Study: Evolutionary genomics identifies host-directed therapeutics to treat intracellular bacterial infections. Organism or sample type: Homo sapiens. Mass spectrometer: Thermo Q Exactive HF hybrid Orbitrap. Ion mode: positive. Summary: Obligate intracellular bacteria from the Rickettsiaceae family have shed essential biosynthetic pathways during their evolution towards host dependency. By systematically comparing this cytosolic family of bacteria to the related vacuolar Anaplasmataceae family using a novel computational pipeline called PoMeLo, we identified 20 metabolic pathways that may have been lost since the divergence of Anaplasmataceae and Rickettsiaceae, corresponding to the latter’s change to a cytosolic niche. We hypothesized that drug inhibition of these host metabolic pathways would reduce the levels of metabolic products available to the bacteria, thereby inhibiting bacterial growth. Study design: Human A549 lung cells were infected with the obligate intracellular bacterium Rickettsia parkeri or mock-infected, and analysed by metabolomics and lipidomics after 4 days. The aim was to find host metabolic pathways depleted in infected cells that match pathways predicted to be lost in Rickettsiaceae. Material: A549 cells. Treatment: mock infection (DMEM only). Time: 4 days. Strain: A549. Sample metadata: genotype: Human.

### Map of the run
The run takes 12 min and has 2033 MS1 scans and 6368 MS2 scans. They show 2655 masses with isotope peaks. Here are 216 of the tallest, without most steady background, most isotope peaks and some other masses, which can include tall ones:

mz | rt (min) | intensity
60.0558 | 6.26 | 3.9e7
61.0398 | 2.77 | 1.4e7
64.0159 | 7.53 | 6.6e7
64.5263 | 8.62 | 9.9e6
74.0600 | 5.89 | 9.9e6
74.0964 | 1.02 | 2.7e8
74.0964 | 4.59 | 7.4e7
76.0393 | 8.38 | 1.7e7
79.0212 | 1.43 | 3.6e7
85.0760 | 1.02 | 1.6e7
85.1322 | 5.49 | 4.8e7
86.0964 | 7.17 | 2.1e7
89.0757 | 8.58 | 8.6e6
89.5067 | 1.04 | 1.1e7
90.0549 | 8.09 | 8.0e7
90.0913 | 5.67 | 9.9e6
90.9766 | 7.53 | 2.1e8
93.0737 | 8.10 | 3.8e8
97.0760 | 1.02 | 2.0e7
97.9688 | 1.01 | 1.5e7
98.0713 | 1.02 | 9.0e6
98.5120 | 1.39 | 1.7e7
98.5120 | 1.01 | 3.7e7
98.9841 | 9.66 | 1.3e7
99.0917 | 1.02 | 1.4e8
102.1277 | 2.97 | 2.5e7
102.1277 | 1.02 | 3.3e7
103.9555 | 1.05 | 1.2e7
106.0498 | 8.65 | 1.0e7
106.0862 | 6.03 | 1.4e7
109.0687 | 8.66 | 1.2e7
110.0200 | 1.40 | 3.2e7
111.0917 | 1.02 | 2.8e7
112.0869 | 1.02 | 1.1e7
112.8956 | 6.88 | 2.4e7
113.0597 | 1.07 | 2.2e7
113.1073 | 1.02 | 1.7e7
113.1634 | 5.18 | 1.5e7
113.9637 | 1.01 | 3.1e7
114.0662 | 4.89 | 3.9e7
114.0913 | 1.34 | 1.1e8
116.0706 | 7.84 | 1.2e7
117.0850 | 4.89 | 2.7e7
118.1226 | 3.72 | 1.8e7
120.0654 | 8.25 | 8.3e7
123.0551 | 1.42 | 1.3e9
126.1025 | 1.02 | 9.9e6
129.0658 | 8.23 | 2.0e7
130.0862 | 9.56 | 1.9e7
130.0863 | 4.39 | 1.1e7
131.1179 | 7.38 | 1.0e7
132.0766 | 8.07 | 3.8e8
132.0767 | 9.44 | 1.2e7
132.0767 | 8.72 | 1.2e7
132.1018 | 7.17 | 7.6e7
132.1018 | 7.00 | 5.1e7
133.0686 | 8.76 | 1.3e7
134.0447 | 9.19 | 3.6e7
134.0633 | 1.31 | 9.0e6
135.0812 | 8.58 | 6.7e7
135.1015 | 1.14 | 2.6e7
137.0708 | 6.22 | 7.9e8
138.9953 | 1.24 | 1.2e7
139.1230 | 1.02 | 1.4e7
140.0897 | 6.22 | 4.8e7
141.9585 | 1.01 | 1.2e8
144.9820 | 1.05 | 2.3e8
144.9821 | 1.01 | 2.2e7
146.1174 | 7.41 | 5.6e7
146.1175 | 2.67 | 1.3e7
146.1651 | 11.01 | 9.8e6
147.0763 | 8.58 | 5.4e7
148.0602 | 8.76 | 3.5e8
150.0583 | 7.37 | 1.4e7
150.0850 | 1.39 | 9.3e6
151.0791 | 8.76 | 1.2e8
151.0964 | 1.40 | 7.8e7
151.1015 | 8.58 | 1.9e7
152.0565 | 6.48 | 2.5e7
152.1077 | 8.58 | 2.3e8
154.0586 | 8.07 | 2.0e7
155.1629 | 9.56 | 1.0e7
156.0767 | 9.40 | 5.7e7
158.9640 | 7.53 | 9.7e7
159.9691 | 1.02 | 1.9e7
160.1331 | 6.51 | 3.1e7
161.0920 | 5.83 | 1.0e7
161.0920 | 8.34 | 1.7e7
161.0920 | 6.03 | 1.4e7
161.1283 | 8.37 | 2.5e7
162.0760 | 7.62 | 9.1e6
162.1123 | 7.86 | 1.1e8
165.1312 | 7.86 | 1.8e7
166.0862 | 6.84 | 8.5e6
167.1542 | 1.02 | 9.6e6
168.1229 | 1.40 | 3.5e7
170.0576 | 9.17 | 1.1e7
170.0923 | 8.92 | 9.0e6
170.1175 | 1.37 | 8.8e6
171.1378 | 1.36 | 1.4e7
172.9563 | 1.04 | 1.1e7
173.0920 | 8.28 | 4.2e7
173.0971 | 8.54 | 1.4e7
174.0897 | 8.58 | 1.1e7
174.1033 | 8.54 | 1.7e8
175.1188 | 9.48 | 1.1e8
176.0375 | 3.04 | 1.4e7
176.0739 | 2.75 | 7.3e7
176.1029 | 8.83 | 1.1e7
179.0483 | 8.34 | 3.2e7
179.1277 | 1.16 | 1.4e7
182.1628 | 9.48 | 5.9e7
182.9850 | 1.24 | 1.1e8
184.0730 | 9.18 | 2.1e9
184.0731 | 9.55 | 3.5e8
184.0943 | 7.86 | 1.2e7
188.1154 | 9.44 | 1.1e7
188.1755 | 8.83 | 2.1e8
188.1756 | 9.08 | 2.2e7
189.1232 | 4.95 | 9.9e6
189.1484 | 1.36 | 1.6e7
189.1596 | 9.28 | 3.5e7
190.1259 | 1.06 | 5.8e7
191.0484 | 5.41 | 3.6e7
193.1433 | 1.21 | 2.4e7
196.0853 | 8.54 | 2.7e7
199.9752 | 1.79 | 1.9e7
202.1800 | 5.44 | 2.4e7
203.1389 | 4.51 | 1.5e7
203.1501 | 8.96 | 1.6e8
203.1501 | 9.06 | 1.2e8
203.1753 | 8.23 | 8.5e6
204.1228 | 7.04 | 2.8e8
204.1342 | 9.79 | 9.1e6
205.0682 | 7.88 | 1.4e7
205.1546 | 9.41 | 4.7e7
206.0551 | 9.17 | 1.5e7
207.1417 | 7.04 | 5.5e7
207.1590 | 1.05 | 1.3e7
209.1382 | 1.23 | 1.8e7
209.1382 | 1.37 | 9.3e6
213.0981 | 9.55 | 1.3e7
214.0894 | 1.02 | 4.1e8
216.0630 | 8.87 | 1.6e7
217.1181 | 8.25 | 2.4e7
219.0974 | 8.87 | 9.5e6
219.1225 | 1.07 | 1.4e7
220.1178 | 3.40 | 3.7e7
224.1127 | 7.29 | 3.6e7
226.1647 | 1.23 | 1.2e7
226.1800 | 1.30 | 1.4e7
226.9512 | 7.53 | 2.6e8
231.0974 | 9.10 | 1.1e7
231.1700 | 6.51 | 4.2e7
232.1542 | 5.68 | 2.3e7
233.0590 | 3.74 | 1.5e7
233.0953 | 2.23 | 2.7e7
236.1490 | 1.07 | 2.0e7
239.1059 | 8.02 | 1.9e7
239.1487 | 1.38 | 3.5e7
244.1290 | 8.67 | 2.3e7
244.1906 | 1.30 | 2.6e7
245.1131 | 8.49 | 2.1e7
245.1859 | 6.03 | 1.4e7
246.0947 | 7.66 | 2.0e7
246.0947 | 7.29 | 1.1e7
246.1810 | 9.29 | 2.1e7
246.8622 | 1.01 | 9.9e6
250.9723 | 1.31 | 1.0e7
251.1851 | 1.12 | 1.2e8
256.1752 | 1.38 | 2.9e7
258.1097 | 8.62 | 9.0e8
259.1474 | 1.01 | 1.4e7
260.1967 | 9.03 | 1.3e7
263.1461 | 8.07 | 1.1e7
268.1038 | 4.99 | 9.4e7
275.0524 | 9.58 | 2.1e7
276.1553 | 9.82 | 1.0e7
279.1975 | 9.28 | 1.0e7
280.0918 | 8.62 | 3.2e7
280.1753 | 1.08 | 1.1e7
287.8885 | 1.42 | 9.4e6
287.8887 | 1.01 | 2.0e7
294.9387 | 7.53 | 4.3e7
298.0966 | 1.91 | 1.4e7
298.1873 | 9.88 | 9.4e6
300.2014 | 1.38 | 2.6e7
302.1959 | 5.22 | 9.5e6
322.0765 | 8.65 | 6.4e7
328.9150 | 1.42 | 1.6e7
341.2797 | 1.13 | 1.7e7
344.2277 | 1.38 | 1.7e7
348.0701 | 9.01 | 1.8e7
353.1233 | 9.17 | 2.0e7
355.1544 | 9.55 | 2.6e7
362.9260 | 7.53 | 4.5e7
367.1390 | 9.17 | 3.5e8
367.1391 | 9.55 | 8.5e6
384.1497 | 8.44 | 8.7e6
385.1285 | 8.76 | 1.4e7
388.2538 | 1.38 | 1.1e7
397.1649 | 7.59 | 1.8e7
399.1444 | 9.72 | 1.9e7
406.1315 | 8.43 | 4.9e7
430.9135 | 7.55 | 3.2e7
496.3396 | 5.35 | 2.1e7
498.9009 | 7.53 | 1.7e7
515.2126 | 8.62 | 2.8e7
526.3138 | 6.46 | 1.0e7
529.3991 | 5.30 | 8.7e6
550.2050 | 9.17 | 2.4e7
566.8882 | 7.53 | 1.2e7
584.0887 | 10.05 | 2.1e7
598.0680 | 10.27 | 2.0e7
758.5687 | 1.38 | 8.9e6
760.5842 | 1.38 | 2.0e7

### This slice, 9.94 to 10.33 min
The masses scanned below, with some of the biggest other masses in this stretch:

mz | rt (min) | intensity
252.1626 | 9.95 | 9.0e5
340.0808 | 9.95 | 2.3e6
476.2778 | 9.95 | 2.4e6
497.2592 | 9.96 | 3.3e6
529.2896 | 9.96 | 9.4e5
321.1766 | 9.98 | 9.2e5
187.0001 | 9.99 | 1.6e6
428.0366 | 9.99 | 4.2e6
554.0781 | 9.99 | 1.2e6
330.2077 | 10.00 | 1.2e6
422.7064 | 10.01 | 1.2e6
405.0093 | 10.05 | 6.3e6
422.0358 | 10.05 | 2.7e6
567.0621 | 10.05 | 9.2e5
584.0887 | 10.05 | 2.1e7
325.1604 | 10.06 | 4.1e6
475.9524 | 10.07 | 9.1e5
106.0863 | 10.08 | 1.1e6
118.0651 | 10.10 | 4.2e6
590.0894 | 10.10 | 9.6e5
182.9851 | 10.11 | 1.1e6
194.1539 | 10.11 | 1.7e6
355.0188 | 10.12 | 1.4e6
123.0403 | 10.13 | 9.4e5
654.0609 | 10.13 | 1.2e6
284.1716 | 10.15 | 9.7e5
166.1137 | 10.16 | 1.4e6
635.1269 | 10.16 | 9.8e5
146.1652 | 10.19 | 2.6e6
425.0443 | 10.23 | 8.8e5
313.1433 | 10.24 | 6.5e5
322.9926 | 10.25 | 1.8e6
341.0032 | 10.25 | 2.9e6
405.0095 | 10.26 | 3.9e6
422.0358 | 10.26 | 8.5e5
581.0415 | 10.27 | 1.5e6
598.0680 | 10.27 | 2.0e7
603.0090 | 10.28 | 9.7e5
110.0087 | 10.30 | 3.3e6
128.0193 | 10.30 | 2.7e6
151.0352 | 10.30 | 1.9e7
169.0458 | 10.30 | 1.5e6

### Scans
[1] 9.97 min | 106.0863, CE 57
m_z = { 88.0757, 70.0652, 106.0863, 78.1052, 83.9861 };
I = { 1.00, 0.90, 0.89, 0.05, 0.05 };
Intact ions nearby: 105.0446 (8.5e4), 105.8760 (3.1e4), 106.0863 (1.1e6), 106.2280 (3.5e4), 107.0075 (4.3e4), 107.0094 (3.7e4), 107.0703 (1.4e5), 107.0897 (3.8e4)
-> Likely Diethanolamine, OCCNCCO or a close isomer (C4H11NO2, [M+H]+). Class: Organonitrogen compounds.
Assigned peaks: 70.0652 C4H8N+; 88.0757 C4H10NO+; 106.0863 C4H12NO2+ precursor
Chance of each structure for C4H11NO2 [M+H]+: Diethanolamine, OCCNCCO: 0.46; other: 0.54

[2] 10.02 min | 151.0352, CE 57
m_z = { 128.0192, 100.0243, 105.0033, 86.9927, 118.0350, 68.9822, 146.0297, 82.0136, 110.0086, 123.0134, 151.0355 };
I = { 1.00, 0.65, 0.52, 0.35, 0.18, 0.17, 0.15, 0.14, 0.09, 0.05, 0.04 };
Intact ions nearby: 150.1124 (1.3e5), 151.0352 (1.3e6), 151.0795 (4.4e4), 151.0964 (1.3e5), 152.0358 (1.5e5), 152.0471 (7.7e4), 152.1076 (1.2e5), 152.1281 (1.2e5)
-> Likely magnesium adduct ion: MgC5H7N2O2+.

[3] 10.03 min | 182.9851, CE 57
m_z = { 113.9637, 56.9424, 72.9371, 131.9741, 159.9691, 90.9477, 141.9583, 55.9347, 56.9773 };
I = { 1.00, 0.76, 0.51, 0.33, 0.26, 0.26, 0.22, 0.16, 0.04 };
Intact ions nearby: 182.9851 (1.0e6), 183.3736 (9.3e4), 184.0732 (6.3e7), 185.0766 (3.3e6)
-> Reads as inorganic or metal-containing ion.

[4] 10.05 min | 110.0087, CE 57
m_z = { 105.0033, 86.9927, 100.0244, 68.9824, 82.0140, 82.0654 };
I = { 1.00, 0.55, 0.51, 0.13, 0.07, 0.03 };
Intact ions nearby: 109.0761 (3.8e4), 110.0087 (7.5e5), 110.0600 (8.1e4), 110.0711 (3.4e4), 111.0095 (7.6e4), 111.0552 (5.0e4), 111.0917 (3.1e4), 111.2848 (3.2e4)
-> Likely magnesium adduct ion: MgC3H4NO2+.

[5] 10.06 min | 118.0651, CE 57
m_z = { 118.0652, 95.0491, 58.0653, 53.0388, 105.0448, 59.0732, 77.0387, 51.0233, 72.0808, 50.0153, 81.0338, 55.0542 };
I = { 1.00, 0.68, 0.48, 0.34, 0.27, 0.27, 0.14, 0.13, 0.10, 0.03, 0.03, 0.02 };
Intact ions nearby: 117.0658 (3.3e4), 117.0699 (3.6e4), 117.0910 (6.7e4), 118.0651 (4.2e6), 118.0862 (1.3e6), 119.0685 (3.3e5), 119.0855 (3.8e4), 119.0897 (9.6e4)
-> Composition C8H8N+; not identified further.

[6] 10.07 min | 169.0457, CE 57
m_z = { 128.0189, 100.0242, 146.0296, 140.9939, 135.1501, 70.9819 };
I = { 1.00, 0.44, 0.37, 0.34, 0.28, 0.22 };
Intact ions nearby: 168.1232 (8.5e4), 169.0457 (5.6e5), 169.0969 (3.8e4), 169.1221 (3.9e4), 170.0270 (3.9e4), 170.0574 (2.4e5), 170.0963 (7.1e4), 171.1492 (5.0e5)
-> Likely magnesium adduct ion: MgC5H9N2O3+.

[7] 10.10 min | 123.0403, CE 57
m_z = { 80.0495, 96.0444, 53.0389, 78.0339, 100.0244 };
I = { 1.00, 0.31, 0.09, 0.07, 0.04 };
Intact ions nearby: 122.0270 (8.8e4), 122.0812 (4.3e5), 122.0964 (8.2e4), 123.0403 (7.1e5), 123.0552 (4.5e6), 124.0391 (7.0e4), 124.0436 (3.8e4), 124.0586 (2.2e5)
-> Fragments with one fitting formula: 53.0389 C4H5+. The spectrum may be mixed.

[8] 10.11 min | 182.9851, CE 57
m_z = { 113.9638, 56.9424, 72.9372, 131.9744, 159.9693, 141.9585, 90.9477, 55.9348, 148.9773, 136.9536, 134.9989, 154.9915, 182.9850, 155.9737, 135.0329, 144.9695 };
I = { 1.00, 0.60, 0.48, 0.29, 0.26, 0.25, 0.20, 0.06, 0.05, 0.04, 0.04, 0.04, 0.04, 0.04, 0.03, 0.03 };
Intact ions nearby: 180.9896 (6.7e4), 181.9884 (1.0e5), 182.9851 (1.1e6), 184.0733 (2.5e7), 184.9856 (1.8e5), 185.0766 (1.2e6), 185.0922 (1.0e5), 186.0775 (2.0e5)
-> Reads as inorganic or metal-containing ion.

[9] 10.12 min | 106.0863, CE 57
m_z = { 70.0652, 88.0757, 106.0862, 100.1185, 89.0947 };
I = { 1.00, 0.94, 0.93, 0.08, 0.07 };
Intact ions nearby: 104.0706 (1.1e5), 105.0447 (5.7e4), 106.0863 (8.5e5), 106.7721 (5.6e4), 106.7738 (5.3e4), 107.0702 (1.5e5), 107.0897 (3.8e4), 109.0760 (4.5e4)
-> Likely formula C4H11NO2 ([M+H]+, ion C4H12NO2+).
Assigned peaks: 70.0652 C4H8N+; 88.0757 C4H10NO+; 106.0862 C4H12NO2+ precursor
Chance of each structure for C4H11NO2 [M+H]+: Diethanolamine, OCCNCCO: 0.07; 1-[hydroxy(methyl)amino]propan-2-ol, CC(O)CN(C)O: 0.07; 1-aminobutane-1,3-diol, CC(O)CC(N)O: 0.05; 1-(methylamino)propane-2,2-diol, CNCC(C)(O)O: 0.03; other: 0.78

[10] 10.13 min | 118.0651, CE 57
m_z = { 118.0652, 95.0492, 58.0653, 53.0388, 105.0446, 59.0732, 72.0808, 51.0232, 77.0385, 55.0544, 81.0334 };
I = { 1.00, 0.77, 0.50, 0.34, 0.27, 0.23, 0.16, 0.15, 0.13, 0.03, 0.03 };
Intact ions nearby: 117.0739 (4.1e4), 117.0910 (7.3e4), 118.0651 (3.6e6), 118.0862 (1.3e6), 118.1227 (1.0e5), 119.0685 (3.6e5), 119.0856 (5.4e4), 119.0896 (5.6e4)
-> Composition C8H8N+; not identified further.

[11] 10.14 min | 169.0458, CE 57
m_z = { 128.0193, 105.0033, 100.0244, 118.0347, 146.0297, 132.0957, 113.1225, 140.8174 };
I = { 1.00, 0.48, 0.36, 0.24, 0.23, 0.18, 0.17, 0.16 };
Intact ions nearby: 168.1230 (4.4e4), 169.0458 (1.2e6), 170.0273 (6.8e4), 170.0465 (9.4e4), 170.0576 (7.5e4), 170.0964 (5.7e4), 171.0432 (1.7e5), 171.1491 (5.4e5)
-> Likely magnesium adduct ion: MgC5H9N2O3+.

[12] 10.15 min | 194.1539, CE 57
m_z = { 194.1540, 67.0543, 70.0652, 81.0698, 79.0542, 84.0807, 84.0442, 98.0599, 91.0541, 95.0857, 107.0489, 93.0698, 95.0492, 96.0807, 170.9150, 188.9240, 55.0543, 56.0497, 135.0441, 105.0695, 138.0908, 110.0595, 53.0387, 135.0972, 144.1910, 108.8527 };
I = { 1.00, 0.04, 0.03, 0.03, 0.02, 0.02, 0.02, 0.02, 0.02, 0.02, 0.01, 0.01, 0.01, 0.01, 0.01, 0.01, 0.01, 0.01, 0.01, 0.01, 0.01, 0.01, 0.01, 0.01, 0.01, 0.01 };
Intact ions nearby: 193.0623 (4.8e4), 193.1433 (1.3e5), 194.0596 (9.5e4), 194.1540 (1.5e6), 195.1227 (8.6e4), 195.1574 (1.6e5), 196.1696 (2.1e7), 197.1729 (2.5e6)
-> Likely formula C12H19NO ([M+H]+, ion C12H20NO+).
Assigned peaks: 53.0387 C4H5+; 55.0543 C4H7+; 56.0497 C3H6N+; 67.0543 C5H7+; 70.0652 C4H8N+; 79.0542 C6H7+; 81.0698 C6H9+; 84.0442 C4H6NO+; 84.0807 C5H10N+; 91.0541 C7H7+; 93.0698 C7H9+; 95.0492 C6H7O+; 95.0857 C7H11+; 96.0807 C6H10N+; 98.0599 C5H8NO+; 105.0695 C8H9+; 107.0489 C7H7O+; 110.0595 C6H8NO+; 138.0908 C8H12NO+; 194.1540 C12H20NO+ precursor
Chance of each structure for C12H19NO [M+H]+: 1-azatricyclo[7.3.1.05,13]tridecan-2-one, O=C1CCC2CCCC3CCCN1C32: 0.15; 4-methyl-9-azatricyclo[7.3.0.03,5]dodecan-8-one, CC1C2CCC(=O)N3CCCC3CC12: 0.06; C=CCC1CCCC(=O)N2CCCC12: 0.05; other: 0.74

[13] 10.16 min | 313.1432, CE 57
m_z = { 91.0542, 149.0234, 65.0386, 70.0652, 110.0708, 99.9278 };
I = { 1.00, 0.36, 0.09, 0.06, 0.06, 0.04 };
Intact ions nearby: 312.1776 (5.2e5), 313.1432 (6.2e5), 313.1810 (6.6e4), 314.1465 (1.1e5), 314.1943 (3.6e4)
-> Likely Benzyl butyl phthalate, CCCCOC(=O)c1ccccc1C(=O)OCc1ccccc1 or a close isomer (C19H20O4, [M+H]+).
Assigned peaks: 65.0386 C5H5+; 91.0542 C7H7+; 149.0234 C8H5O3+

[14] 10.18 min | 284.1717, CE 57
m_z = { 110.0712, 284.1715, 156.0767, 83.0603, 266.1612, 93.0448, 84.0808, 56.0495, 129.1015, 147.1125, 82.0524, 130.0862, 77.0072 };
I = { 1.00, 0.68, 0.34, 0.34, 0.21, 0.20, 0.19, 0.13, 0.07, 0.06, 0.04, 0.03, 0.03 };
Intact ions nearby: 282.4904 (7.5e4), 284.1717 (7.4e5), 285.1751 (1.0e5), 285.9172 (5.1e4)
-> [M+H]+ of C12H21N5O3; a weak lead is Histidinyl-Lysine, NCCCCC(NC(=O)C(N)Cc1c[nH]cn1)C(=O)O or something close to it.
Assigned peaks: 56.0495 C3H6N+; 83.0603 C4H7N2+; 84.0808 C5H10N+; 93.0448 C5H5N2+; 110.0712 C5H8N3+; 129.1015 C6H13N2O+; 147.1125 C6H15N2O2+; 156.0767 C6H10N3O2+; 266.1612 C12H20N5O2+; 284.1715 C12H22N5O3+ precursor
Chance of each structure for C12H21N5O3 [M+H]+: Histidinyl-Lysine, NCCCCC(NC(=O)C(N)Cc1c[nH]cn1)C(=O)O: 0.33; lysylhistidine, NCCCCC(N)C(=O)NC(Cc1cnc[nH]1)C(=O)O: 0.14; other: 0.53

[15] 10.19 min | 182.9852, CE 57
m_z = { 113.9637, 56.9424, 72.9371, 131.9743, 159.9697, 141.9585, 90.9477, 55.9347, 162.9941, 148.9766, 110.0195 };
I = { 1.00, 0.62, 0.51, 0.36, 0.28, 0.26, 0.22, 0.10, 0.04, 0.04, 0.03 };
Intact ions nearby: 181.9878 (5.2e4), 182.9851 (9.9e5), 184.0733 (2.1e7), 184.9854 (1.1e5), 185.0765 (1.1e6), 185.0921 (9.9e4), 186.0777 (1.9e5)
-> Reads as inorganic or metal-containing ion.

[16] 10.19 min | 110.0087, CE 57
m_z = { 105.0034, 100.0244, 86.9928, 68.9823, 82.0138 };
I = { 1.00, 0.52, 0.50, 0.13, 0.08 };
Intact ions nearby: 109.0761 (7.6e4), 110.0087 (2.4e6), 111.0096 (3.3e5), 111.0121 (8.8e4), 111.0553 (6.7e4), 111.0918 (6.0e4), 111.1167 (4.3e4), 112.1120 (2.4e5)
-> Likely magnesium adduct ion: MgC3H4NO2+.

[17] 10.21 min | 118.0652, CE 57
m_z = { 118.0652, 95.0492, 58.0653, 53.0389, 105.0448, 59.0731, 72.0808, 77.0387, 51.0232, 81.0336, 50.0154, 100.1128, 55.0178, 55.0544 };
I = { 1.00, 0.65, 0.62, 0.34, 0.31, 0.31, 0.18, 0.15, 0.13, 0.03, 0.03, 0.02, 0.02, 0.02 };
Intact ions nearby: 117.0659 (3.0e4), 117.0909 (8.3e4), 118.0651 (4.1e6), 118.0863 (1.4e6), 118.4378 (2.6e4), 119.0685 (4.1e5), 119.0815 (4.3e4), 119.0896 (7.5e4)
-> Composition C8H8N+; not identified further.

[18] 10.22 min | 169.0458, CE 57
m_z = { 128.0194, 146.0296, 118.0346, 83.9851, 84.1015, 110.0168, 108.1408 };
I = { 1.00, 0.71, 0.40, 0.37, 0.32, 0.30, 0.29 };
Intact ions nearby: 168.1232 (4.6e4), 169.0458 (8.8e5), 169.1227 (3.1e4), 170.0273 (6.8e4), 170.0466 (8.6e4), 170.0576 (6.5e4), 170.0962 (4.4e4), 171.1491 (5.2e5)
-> Likely magnesium adduct ion: MgC5H9N2O3+.

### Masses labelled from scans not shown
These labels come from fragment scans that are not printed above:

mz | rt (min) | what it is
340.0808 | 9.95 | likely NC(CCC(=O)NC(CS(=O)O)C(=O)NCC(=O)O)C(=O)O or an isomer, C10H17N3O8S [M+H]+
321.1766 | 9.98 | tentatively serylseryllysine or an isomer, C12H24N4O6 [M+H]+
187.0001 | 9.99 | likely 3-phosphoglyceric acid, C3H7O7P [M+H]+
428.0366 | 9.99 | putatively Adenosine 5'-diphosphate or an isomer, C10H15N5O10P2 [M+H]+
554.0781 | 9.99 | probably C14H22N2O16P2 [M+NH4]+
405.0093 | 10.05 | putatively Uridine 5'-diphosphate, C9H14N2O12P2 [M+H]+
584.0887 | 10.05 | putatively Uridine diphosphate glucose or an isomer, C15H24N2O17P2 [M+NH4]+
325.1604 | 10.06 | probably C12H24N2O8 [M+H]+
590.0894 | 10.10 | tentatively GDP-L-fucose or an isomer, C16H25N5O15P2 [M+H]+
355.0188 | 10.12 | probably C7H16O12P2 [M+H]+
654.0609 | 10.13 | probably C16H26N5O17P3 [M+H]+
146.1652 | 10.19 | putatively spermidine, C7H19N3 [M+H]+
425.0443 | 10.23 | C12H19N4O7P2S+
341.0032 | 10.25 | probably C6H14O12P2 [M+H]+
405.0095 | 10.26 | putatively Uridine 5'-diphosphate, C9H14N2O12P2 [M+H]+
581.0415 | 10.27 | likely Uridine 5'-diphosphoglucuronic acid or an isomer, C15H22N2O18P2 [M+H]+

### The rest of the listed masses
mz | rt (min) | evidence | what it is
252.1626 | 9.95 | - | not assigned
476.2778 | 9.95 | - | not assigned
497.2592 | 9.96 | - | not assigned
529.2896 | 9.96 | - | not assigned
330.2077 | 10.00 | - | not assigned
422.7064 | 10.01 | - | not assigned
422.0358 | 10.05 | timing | probably [M+NH4]+ of the molecule that gives 405.0093 (putatively Uridine 5'-diphosphate)
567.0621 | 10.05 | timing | probably [M+H]+ of the molecule that gives 584.0887 (putatively Uridine diphosphate glucose or an isomer)
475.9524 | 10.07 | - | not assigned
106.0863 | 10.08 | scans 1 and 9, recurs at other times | likely Diethanolamine or an isomer, C4H11NO2 [M+H]+, usually a lab contaminant (perhaps background, or a peak's tail)
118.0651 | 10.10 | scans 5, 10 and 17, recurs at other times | probably C8H8N+ (perhaps background, or a peak's tail)
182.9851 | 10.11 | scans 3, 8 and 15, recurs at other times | probably an inorganic or metal-containing ion (perhaps background, or a peak's tail)
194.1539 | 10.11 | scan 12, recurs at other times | probably C12H19NO [M+H]+ (perhaps background, or a peak's tail)
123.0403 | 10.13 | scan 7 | not assigned
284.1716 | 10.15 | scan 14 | tentatively Histidinyl-Lysine or an isomer, C12H21N5O3 [M+H]+
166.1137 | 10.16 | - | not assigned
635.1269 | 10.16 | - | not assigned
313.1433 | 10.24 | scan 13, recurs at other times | likely Benzyl butyl phthalate or an isomer, C19H20O4 [M+H]+, usually a lab contaminant (perhaps background, or a peak's tail)
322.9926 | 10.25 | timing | probably [M+H-H2O]+ of the molecule that gives 341.0032 (C6H14O12P2)
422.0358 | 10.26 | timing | probably [M+NH4]+ of the molecule that gives 405.0095 (putatively Uridine 5'-diphosphate)
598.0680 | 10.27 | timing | probably [M+NH4]+ of the molecule that gives 581.0415 (likely Uridine 5'-diphosphoglucuronic acid or an isomer)
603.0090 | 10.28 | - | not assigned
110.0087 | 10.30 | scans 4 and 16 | probably a magnesium adduct ion
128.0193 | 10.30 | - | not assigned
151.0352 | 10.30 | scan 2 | probably a magnesium adduct ion
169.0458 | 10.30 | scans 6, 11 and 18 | probably a magnesium adduct ion

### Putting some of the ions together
- At 10.05 min, 2 masses probably come from one molecule, putatively Uridine diphosphate glucose or an isomer (C15H24N2O17P2): 584.0887 [M+NH4]+ and 567.0621 [M+H]+.
- At 10.05 min, 2 masses probably come from one molecule, putatively Uridine 5'-diphosphate (C9H14N2O12P2): 405.0093 [M+H]+ and 422.0358 [M+NH4]+.
- At 10.25 min, 2 masses probably come from one molecule, C6H14O12P2: 341.0032 [M+H]+ and 322.9926 [M+H-H2O]+.
- At 10.26 min, 2 masses probably come from one molecule, putatively Uridine 5'-diphosphate (C9H14N2O12P2): 405.0095 [M+H]+ and 422.0358 [M+NH4]+.
- At 10.27 min, 2 masses probably come from one molecule, likely Uridine 5'-diphosphoglucuronic acid or an isomer (C15H22N2O18P2): 581.0415 [M+H]+ and 598.0680 [M+NH4]+.